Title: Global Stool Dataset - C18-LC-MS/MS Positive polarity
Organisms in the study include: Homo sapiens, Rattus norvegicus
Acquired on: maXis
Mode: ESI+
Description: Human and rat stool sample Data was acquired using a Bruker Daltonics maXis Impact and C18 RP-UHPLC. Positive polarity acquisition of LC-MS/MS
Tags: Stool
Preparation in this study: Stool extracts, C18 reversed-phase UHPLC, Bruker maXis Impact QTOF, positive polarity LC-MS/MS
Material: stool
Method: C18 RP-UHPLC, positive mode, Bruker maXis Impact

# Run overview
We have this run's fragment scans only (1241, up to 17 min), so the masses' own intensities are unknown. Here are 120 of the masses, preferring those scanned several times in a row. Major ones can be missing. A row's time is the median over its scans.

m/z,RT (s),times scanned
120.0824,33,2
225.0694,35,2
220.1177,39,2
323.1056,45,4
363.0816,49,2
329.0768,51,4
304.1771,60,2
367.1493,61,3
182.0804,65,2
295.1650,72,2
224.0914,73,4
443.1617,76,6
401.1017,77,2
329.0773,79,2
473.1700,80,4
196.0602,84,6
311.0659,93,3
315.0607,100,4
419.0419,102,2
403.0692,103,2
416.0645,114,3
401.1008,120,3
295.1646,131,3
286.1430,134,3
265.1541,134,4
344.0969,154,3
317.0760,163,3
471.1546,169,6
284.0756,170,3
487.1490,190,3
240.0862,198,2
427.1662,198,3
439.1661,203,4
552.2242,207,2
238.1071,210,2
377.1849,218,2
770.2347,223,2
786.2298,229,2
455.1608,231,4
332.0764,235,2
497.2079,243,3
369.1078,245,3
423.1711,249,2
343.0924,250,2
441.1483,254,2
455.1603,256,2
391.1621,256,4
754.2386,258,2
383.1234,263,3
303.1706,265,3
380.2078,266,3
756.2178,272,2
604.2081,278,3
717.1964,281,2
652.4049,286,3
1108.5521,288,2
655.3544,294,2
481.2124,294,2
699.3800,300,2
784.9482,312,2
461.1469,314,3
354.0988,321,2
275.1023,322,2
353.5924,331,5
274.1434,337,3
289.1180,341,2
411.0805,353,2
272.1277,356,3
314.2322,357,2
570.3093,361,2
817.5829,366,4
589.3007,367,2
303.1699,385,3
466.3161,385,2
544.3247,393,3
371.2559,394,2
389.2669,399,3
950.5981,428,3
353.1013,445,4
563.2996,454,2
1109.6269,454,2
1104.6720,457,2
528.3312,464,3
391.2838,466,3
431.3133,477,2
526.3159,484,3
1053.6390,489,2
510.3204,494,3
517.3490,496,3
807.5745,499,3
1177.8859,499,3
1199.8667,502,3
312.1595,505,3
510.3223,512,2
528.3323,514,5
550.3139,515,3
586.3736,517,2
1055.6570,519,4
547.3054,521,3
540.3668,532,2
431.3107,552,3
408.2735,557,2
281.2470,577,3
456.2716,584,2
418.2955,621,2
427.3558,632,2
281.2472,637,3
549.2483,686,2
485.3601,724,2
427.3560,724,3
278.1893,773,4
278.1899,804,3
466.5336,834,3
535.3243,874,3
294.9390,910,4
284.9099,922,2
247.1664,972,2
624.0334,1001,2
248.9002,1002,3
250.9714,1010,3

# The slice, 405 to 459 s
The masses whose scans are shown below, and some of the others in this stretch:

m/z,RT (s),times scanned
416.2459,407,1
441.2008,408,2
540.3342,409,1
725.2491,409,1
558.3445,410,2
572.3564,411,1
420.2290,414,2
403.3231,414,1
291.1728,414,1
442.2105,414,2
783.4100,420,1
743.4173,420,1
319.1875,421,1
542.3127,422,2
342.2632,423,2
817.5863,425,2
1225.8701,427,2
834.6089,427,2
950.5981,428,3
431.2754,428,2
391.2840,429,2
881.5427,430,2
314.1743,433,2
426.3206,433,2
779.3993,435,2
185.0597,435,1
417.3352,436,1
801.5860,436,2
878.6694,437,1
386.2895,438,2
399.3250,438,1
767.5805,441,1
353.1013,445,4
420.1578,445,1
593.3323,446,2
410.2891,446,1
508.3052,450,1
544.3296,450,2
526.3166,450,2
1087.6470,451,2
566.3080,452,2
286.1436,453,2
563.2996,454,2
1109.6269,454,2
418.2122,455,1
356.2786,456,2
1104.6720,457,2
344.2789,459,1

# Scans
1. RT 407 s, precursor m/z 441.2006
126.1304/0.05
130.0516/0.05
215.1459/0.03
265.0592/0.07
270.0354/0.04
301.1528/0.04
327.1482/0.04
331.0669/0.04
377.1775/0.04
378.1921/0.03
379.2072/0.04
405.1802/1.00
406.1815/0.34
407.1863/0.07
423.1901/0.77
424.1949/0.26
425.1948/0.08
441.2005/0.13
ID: Ion C24H29N2O6+, likely [M+H]+ of C24H28N2O6; structure open. Estimated probability 0.73.
Fragment ions:
  m/z 265.0592 C15H9N2O3+
  m/z 301.1528 C17H21N2O3+
  m/z 327.1482 C22H19N2O+
  m/z 405.1802 C24H25N2O4+ loss of 2 H2O
  m/z 423.1901 C24H27N2O5+ loss of H2O
  m/z 441.2005 precursor

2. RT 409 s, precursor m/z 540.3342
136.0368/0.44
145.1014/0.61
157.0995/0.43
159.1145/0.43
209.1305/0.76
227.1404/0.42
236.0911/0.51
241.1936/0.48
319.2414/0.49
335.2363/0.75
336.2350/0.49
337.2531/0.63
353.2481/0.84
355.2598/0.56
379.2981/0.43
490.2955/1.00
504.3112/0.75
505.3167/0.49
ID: Ion formula probably C29H50NO6S+. This scan alone may not settle the call.

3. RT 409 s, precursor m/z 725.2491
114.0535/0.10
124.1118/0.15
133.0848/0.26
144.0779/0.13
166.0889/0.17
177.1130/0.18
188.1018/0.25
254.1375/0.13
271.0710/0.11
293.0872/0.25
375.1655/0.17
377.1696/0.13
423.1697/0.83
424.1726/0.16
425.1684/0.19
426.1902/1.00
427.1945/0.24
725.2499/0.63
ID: Low-mass fragments fit 124.1118 C8H14N+. No formula scored well. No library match.

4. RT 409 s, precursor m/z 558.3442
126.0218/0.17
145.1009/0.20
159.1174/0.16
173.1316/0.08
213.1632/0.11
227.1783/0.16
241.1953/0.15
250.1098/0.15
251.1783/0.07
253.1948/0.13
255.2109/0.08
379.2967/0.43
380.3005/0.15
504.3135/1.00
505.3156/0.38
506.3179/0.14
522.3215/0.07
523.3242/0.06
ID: Tentatively CC(CCCC(C)C1CCC2C3C(O)CC4CC(O)CCC4(C)C3CC(O)C12C)C(=O)NCCS(=O)(=O)O or a related isomer (C29H51NO7S, [M+H]+). Estimated probability 0.51. Likely class: Steroids and steroid derivatives.
Possible structures for C29H51NO7S [M+H]+ (probability):
  CC(CCCC(C)C1CCC2C3C(O)CC4CC(O)CCC4(C)C3CC(O)C12C)C(=O)NCCS(=O)(=O)O (0.27)
  CC(CCCC(C)C1C(O)CC2C3C(O)CC4CC(O)CCC4(C)C3CCC21C)C(=O)NCCS(=O)(=O)O (in silico) (0.06)
  CC(CCCC(C)C1CCC2C3C(O)CC4CC(O)CC(O)C4(C)C3CCC12C)C(=O)NCCS(=O)(=O)O (0.05)
  other (0.62)
Fragment ions:
  m/z 126.0218 C2H8NO3S+
  m/z 145.1009 C11H13+
  m/z 173.1316 C13H17+
  m/z 213.1632 C16H21+
  m/z 227.1783 C17H23+
  m/z 241.1953 C18H25+
  m/z 250.1098 C10H20NO4S+
  m/z 251.1783 C19H23+
  m/z 253.1948 C19H25+
  m/z 255.2109 C19H27+
  m/z 379.2967 C27H39O+
  m/z 504.3135 C29H46NO4S+ loss of 3 H2O
  m/z 522.3215 C29H48NO5S+ loss of 2 H2O

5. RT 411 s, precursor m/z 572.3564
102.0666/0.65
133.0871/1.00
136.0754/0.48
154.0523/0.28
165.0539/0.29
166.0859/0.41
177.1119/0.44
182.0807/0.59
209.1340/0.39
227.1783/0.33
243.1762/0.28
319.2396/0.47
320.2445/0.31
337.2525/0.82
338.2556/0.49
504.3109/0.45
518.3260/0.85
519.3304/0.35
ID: Ion formula C33H50NO7+; adduct and structure open. Estimated probability 0.94. Likely class: Steroids and steroid derivatives.
Fragment ions:
  m/z 136.0754 C8H10NO+
  m/z 165.0539 C9H9O3+
  m/z 166.0859 C9H12NO2+
  m/z 182.0807 C9H12NO3+
  m/z 227.1783 C17H23+
  m/z 319.2396 C24H31+
  m/z 337.2525 C24H33O+
  m/z 504.3109 C32H42NO4+
  m/z 518.3260 C33H44NO4+ loss of 3 H2O

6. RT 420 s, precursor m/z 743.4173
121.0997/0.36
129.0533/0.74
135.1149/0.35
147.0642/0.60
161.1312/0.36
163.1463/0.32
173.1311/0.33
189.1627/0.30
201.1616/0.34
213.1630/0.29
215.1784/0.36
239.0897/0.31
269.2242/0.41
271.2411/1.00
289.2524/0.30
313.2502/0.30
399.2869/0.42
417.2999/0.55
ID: Ion C38H63O14+, likely [M+H]+ of C38H62O14; structure open. Estimated probability 0.75. Likely class: Prenol lipids.
Fragment ions:
  m/z 129.0533 C6H9O3+
  m/z 147.0642 C6H11O4+
  m/z 161.1312 C12H17+
  m/z 173.1311 C13H17+
  m/z 189.1627 C14H21+
  m/z 213.1630 C16H21+
  m/z 215.1784 C16H23+
  m/z 239.0897 C12H15O5+
  m/z 269.2242 C20H29+
  m/z 271.2411 C20H31+
  m/z 289.2524 C20H33O+
  m/z 313.2502 C22H33O+
  m/z 399.2869 C26H39O3+
  m/z 417.2999 C26H41O4+

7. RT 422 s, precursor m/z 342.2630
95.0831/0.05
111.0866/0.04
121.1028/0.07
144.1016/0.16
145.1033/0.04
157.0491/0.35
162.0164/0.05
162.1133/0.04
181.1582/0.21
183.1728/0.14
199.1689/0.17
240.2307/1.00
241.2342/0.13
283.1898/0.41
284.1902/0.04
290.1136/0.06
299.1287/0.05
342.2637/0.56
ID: Ion formula probably C19H36NO4+. Estimated probability 0.87. Likely class: Fatty Acyls.
Fragment ions:
  m/z 144.1016 C7H14NO2+
  m/z 157.0491 C7H9O4+
  m/z 181.1582 C12H21O+
  m/z 183.1728 C12H23O+
  m/z 199.1689 C12H23O2+
  m/z 240.2307 C15H30NO+
  m/z 283.1898 C16H27O4+ loss of C3H9N
  m/z 342.2637 precursor

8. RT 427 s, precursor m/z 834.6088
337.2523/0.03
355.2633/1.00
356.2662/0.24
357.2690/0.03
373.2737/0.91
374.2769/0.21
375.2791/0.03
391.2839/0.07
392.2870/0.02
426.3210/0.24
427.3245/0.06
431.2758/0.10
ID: Ion formula C48H84NO10+; adduct and structure open. Estimated probability 0.97. Likely class: Steroids and steroid derivatives.
Fragment ions:
  m/z 355.2633 C24H35O2+
  m/z 373.2737 C24H37O3+
  m/z 391.2839 C24H39O4+
  m/z 426.3210 C24H44NO5+
  m/z 431.2758 C26H39O5+

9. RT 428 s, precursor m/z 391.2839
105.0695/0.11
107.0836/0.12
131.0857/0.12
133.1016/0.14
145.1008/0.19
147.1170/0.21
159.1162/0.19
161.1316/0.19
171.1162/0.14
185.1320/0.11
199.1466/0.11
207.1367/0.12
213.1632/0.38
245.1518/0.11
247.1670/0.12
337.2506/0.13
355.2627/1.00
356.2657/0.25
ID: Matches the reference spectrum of cholic acid. Formula C24H40O5, ion [M+H-H2O]+, structure CC(CCC(=O)O)C1CCC2C3C(O)CC4CC(O)CCC4(C)C3CC(O)C12C. Alternative with the same formula: Cygnocholic acid (CC(CCC(=O)O)C1CC(O)C2C3C(O)CC4CC(O)CCC4(C)C3CCC12C). Compound class: Steroids and steroid derivatives.
Fragment ions:
  m/z 105.0695 C8H9+
  m/z 131.0857 C10H11+
  m/z 133.1016 C10H13+
  m/z 145.1008 C11H13+
  m/z 147.1170 C11H15+
  m/z 159.1162 C12H15+
  m/z 161.1316 C12H17+
  m/z 171.1162 C13H15+
  m/z 185.1320 C14H17+
  m/z 199.1466 C15H19+
  m/z 207.1367 C13H19O2+
  m/z 213.1632 C16H21+
  m/z 245.1518 C16H21O2+
  m/z 337.2506 C24H33O+ loss of 3 H2O
  m/z 355.2627 C24H35O2+ loss of 2 H2O

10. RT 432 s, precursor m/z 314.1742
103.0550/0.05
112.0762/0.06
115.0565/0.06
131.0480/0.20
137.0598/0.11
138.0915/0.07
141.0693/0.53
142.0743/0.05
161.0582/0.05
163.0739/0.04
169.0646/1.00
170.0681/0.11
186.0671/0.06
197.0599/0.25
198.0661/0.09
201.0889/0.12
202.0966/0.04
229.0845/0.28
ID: Ion formula C19H24NO3+; adduct and structure open. Estimated probability 1.00. Likely class: Phenols.
Fragment ions:
  m/z 112.0762 C6H10NO+
  m/z 131.0480 C9H7O+
  m/z 137.0598 C8H9O2+
  m/z 138.0915 C8H12NO+
  m/z 141.0693 C11H9+
  m/z 169.0646 C12H9O+
  m/z 197.0599 C13H9O2+
  m/z 229.0845 C14H13O3+ loss of C5H11N

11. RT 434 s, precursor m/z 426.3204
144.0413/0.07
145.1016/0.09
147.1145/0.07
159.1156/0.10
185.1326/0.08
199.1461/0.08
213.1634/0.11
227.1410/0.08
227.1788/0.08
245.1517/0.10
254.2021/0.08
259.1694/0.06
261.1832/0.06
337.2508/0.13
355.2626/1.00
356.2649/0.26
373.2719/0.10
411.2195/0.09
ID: Appears at about the same time as scan 9, and together they fit one molecule, C24H40O5, as [M+H-H2O]+ there and [M+NH4]+ here. Formula C24H40O5, ion [M+NH4]+. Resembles cholic acid (CC(CCC(=O)O)C1CCC2C3C(O)CC4CC(O)CCC4(C)C3CC(O)C12C) but not peak for peak; possibly an isomer. Belongs to Lipids and lipid-like molecules > Steroids and steroid derivatives.
Fragment ions:
  m/z 145.1016 C11H13+
  m/z 159.1156 C12H15+
  m/z 185.1326 C14H17+
  m/z 213.1634 C16H21+
  m/z 227.1788 C17H23+
  m/z 337.2508 C24H33O+
  m/z 355.2626 C24H35O2+
  m/z 373.2719 C24H37O3+ loss of 2 H2O + NH3

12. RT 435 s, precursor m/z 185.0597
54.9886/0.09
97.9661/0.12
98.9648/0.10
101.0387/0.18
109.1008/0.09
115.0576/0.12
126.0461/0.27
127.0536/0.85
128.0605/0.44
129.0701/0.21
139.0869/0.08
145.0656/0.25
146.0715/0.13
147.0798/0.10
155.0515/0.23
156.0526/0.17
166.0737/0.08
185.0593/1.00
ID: Ion formula probably C12H9O2+. Possibly formed in the source.

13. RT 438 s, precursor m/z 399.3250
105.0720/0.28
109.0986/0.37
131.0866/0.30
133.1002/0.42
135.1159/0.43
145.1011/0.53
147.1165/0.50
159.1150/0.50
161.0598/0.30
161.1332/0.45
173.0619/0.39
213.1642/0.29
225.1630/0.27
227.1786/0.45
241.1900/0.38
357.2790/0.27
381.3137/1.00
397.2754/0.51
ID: Ion formula C27H43O2+; adduct and structure open.

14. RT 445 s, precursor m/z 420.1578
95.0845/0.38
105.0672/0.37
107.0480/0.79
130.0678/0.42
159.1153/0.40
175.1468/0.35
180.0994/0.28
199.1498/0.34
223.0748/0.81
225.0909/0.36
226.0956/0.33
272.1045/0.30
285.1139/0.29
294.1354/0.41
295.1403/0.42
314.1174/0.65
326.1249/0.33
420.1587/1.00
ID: Candidate ion formulas, none certain: C20H26N3O5S+ 0.56. Top candidate: [M+H]+ of C20H25N3O5S. If C20H26N3O5S+: assigned ions: 285.1139 C14H21O4S+, 272.1045 C11H18N3O3S+, 226.0956 C13H12N3O+, 175.1468 C13H19+, 130.0678 C6H12NS+, 107.0480 C7H7O+, 95.0845 C7H11+. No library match.

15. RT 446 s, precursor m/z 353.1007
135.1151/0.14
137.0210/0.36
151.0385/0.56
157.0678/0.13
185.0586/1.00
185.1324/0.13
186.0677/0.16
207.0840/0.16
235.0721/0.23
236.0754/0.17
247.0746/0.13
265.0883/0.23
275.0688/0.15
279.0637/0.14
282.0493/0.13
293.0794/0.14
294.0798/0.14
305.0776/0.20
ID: Ion formula probably C20H17O6+. Estimated probability 0.55.
Fragment ions:
  m/z 151.0385 C8H7O3+
  m/z 185.0586 C12H9O2+
  m/z 186.0677 C12H10O2+•
  m/z 247.0746 C17H11O2+
  m/z 275.0688 C18H11O3+ loss of C2H6O3
  m/z 279.0637 C17H11O4+ loss of C3H6O2
  m/z 293.0794 C18H13O4+ loss of C2H4O2

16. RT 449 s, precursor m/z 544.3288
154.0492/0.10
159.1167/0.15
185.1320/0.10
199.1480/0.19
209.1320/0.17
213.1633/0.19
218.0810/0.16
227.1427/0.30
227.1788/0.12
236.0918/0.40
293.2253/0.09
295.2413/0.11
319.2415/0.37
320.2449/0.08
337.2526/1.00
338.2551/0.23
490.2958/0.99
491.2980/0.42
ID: Ion formula C31H46NO7+; adduct and structure open. Estimated probability 0.99. Likely class: Steroids and steroid derivatives.
Fragment ions:
  m/z 154.0492 C7H8NO3+
  m/z 159.1167 C12H15+
  m/z 185.1320 C14H17+
  m/z 199.1480 C15H19+
  m/z 209.1320 C16H17+
  m/z 213.1633 C16H21+
  m/z 218.0810 C12H12NO3+
  m/z 227.1427 C16H19O+
  m/z 227.1788 C17H23+
  m/z 236.0918 C12H14NO4+
  m/z 293.2253 C22H29+
  m/z 295.2413 C22H31+
  m/z 319.2415 C24H31+
  m/z 337.2526 C24H33O+
  m/z 490.2958 C31H40NO4+ loss of 3 H2O

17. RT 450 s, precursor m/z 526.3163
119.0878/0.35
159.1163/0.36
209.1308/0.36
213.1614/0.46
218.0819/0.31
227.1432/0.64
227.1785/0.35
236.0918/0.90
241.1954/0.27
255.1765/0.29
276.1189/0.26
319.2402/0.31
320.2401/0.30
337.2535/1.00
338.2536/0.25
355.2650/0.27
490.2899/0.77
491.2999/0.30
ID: Ion formula C31H44NO6+; adduct and structure open. Another ion of the same compound would help confirm this. Estimated probability 0.95.
Fragment ions:
  m/z 159.1163 C12H15+
  m/z 209.1308 C16H17+
  m/z 218.0819 C12H12NO3+
  m/z 227.1432 C16H19O+
  m/z 227.1785 C17H23+
  m/z 236.0918 C12H14NO4+
  m/z 241.1954 C18H25+
  m/z 319.2402 C24H31+
  m/z 337.2535 C24H33O+
  m/z 338.2536 C16H36NO6+
  m/z 491.2999 C31H41NO4+•

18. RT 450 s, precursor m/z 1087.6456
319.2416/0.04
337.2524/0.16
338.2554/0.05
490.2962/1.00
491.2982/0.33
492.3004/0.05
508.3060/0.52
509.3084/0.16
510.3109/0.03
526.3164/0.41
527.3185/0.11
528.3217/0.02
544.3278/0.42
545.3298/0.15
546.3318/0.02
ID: Ion formula C62H91N2O14+; adduct and structure open. Estimated probability 0.92. Likely class: Steroids and steroid derivatives.
Fragment ions:
  m/z 337.2524 C24H33O+
  m/z 508.3060 C31H42NO5+

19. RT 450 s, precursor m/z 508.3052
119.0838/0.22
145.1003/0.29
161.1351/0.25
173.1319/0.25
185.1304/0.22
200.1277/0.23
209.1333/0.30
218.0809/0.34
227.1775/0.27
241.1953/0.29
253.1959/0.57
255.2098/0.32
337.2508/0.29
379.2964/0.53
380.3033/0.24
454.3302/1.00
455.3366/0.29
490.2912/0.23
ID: Low-mass fragments fit 173.1319 C13H17+, 145.1003 C11H13+. No formula scored well. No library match.

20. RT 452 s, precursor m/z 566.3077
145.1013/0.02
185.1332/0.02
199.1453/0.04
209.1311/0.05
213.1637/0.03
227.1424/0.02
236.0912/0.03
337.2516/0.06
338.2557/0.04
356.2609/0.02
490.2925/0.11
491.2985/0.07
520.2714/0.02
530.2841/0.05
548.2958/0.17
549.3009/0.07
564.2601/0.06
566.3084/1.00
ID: Ion C31H45NNaO7+, likely [M+Na]+ of C31H45NO7; structure open. Estimated probability 0.86. Likely class: Steroids and steroid derivatives.
Possible structures for C31H45NO7 [M+Na]+ (probability):
  CC(CCC(=O)Nc1ccc(O)c(C(=O)O)c1)C1CCC2C3C(O)CC4CC(O)CCC4(C)C3CC(O)C12C (in silico) (0.17)
  other (0.83)
Fragment ions:
  m/z 145.1013 C11H13+
  m/z 209.1311 C16H17+
  m/z 213.1637 C16H21+
  m/z 227.1424 C16H19O+
  m/z 236.0912 C12H14NO4+
  m/z 337.2516 C24H33O+
  m/z 338.2557 C22H35NaO+•
  m/z 548.2958 C31H43NNaO6+ loss of H2O
  m/z 566.3084 precursor

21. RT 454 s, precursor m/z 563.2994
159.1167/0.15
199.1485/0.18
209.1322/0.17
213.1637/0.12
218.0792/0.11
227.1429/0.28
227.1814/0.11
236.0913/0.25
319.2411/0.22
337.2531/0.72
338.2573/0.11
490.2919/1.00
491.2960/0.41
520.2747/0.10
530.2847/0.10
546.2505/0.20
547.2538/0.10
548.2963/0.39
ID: Low-mass fragments fit 159.1167 C12H15+. No formula scored well. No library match.

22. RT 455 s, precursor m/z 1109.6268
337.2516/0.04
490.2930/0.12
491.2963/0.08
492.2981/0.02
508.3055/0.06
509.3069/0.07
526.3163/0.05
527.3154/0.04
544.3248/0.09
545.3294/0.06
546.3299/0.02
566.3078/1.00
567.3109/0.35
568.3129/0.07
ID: Appears at about the same time as scan 20, and the two masses fit one molecule, C31H45NO7, as [M+Na]+ there and [2M+Na]+ here. So this ion is probably C62H90N2NaO14+.

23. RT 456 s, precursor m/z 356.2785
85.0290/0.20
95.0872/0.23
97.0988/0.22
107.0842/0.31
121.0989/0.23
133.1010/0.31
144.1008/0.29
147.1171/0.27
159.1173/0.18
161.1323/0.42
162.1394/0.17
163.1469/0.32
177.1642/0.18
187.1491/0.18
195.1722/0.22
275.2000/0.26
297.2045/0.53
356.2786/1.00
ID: Ion formula probably C20H38NO4+.

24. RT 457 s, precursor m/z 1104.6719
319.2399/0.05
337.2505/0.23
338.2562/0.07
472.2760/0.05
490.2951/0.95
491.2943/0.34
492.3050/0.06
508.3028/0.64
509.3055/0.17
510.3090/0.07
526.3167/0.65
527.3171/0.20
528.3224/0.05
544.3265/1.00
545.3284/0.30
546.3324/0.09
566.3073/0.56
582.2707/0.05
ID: Ion formula probably C62H94N3O14+. Another ion of the same compound would help confirm this. Much of the strong signal is not assigned to this ion.

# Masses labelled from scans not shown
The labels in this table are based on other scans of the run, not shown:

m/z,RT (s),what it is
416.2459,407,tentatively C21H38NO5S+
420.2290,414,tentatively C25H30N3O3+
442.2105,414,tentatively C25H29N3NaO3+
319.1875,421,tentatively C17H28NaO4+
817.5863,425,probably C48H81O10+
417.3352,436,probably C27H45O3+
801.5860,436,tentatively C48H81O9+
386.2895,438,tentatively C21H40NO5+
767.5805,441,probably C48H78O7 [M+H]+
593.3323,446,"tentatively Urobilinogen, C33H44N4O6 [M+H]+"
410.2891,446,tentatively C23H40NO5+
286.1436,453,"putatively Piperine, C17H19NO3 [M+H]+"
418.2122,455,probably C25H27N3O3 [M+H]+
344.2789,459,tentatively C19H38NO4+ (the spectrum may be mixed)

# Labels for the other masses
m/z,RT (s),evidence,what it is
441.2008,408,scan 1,probably C24H28N2O6 [M+H]+
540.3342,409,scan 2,tentatively C29H50NO6S+
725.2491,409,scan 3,unknown
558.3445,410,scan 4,"tentatively CC(CCCC(C)C1CCC2C3C(O)CC4CC(O)CCC4(C)C3CC(O)C12C)C(=O)NCCS(=O)(=O)O or an isomer, C29H51NO7S [M+H]+"
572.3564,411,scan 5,C33H50NO7+
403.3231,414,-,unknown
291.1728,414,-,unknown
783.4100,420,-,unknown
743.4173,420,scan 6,probably C38H62O14 [M+H]+
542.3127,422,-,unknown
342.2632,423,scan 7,tentatively C19H36NO4+
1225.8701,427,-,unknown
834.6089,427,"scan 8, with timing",probably [2M+NH4]+ of the molecule that gives 391.2840 (putatively cholic acid or an isomer)
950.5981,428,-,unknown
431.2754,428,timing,probably [M+Na]+ of the molecule that gives 391.2840 (putatively cholic acid or an isomer)
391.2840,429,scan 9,"putatively cholic acid or an isomer, C24H40O5 [M+H-H2O]+"
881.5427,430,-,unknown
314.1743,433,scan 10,C19H24NO3+
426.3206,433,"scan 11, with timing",probably [M+NH4]+ of the molecule that gives 391.2840 (putatively cholic acid or an isomer)
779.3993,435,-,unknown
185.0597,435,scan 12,tentatively C12H9O2+
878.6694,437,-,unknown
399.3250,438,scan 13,probably C27H43O2+
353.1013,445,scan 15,tentatively C20H17O6+
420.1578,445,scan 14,unknown
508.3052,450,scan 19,unknown
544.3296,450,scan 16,C31H46NO7+
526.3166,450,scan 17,probably C31H44NO6+
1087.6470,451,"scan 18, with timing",probably [2M+H]+ of the molecule that gives 566.3080 (C31H45NO7)
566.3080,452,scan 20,probably C31H45NO7 [M+Na]+
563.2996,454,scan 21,unknown
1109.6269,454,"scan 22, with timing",probably [2M+Na]+ of the molecule that gives 566.3080 (C31H45NO7)
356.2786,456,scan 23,tentatively C20H38NO4+
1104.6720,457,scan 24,tentatively C62H94N3O14+ (the spectrum may be mixed)

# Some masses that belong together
- At 429 s, 4 masses probably come from one molecule, putatively cholic acid or an isomer (C24H40O5): 391.2840 [M+H-H2O]+, 431.2754 [M+Na]+, 426.3206 [M+NH4]+ and 834.6089 [2M+NH4]+.
- At 452 s, 3 masses probably come from one molecule, C31H45NO7: 566.3080 [M+Na]+, 1087.6470 [2M+H]+ and 1109.6269 [2M+Na]+.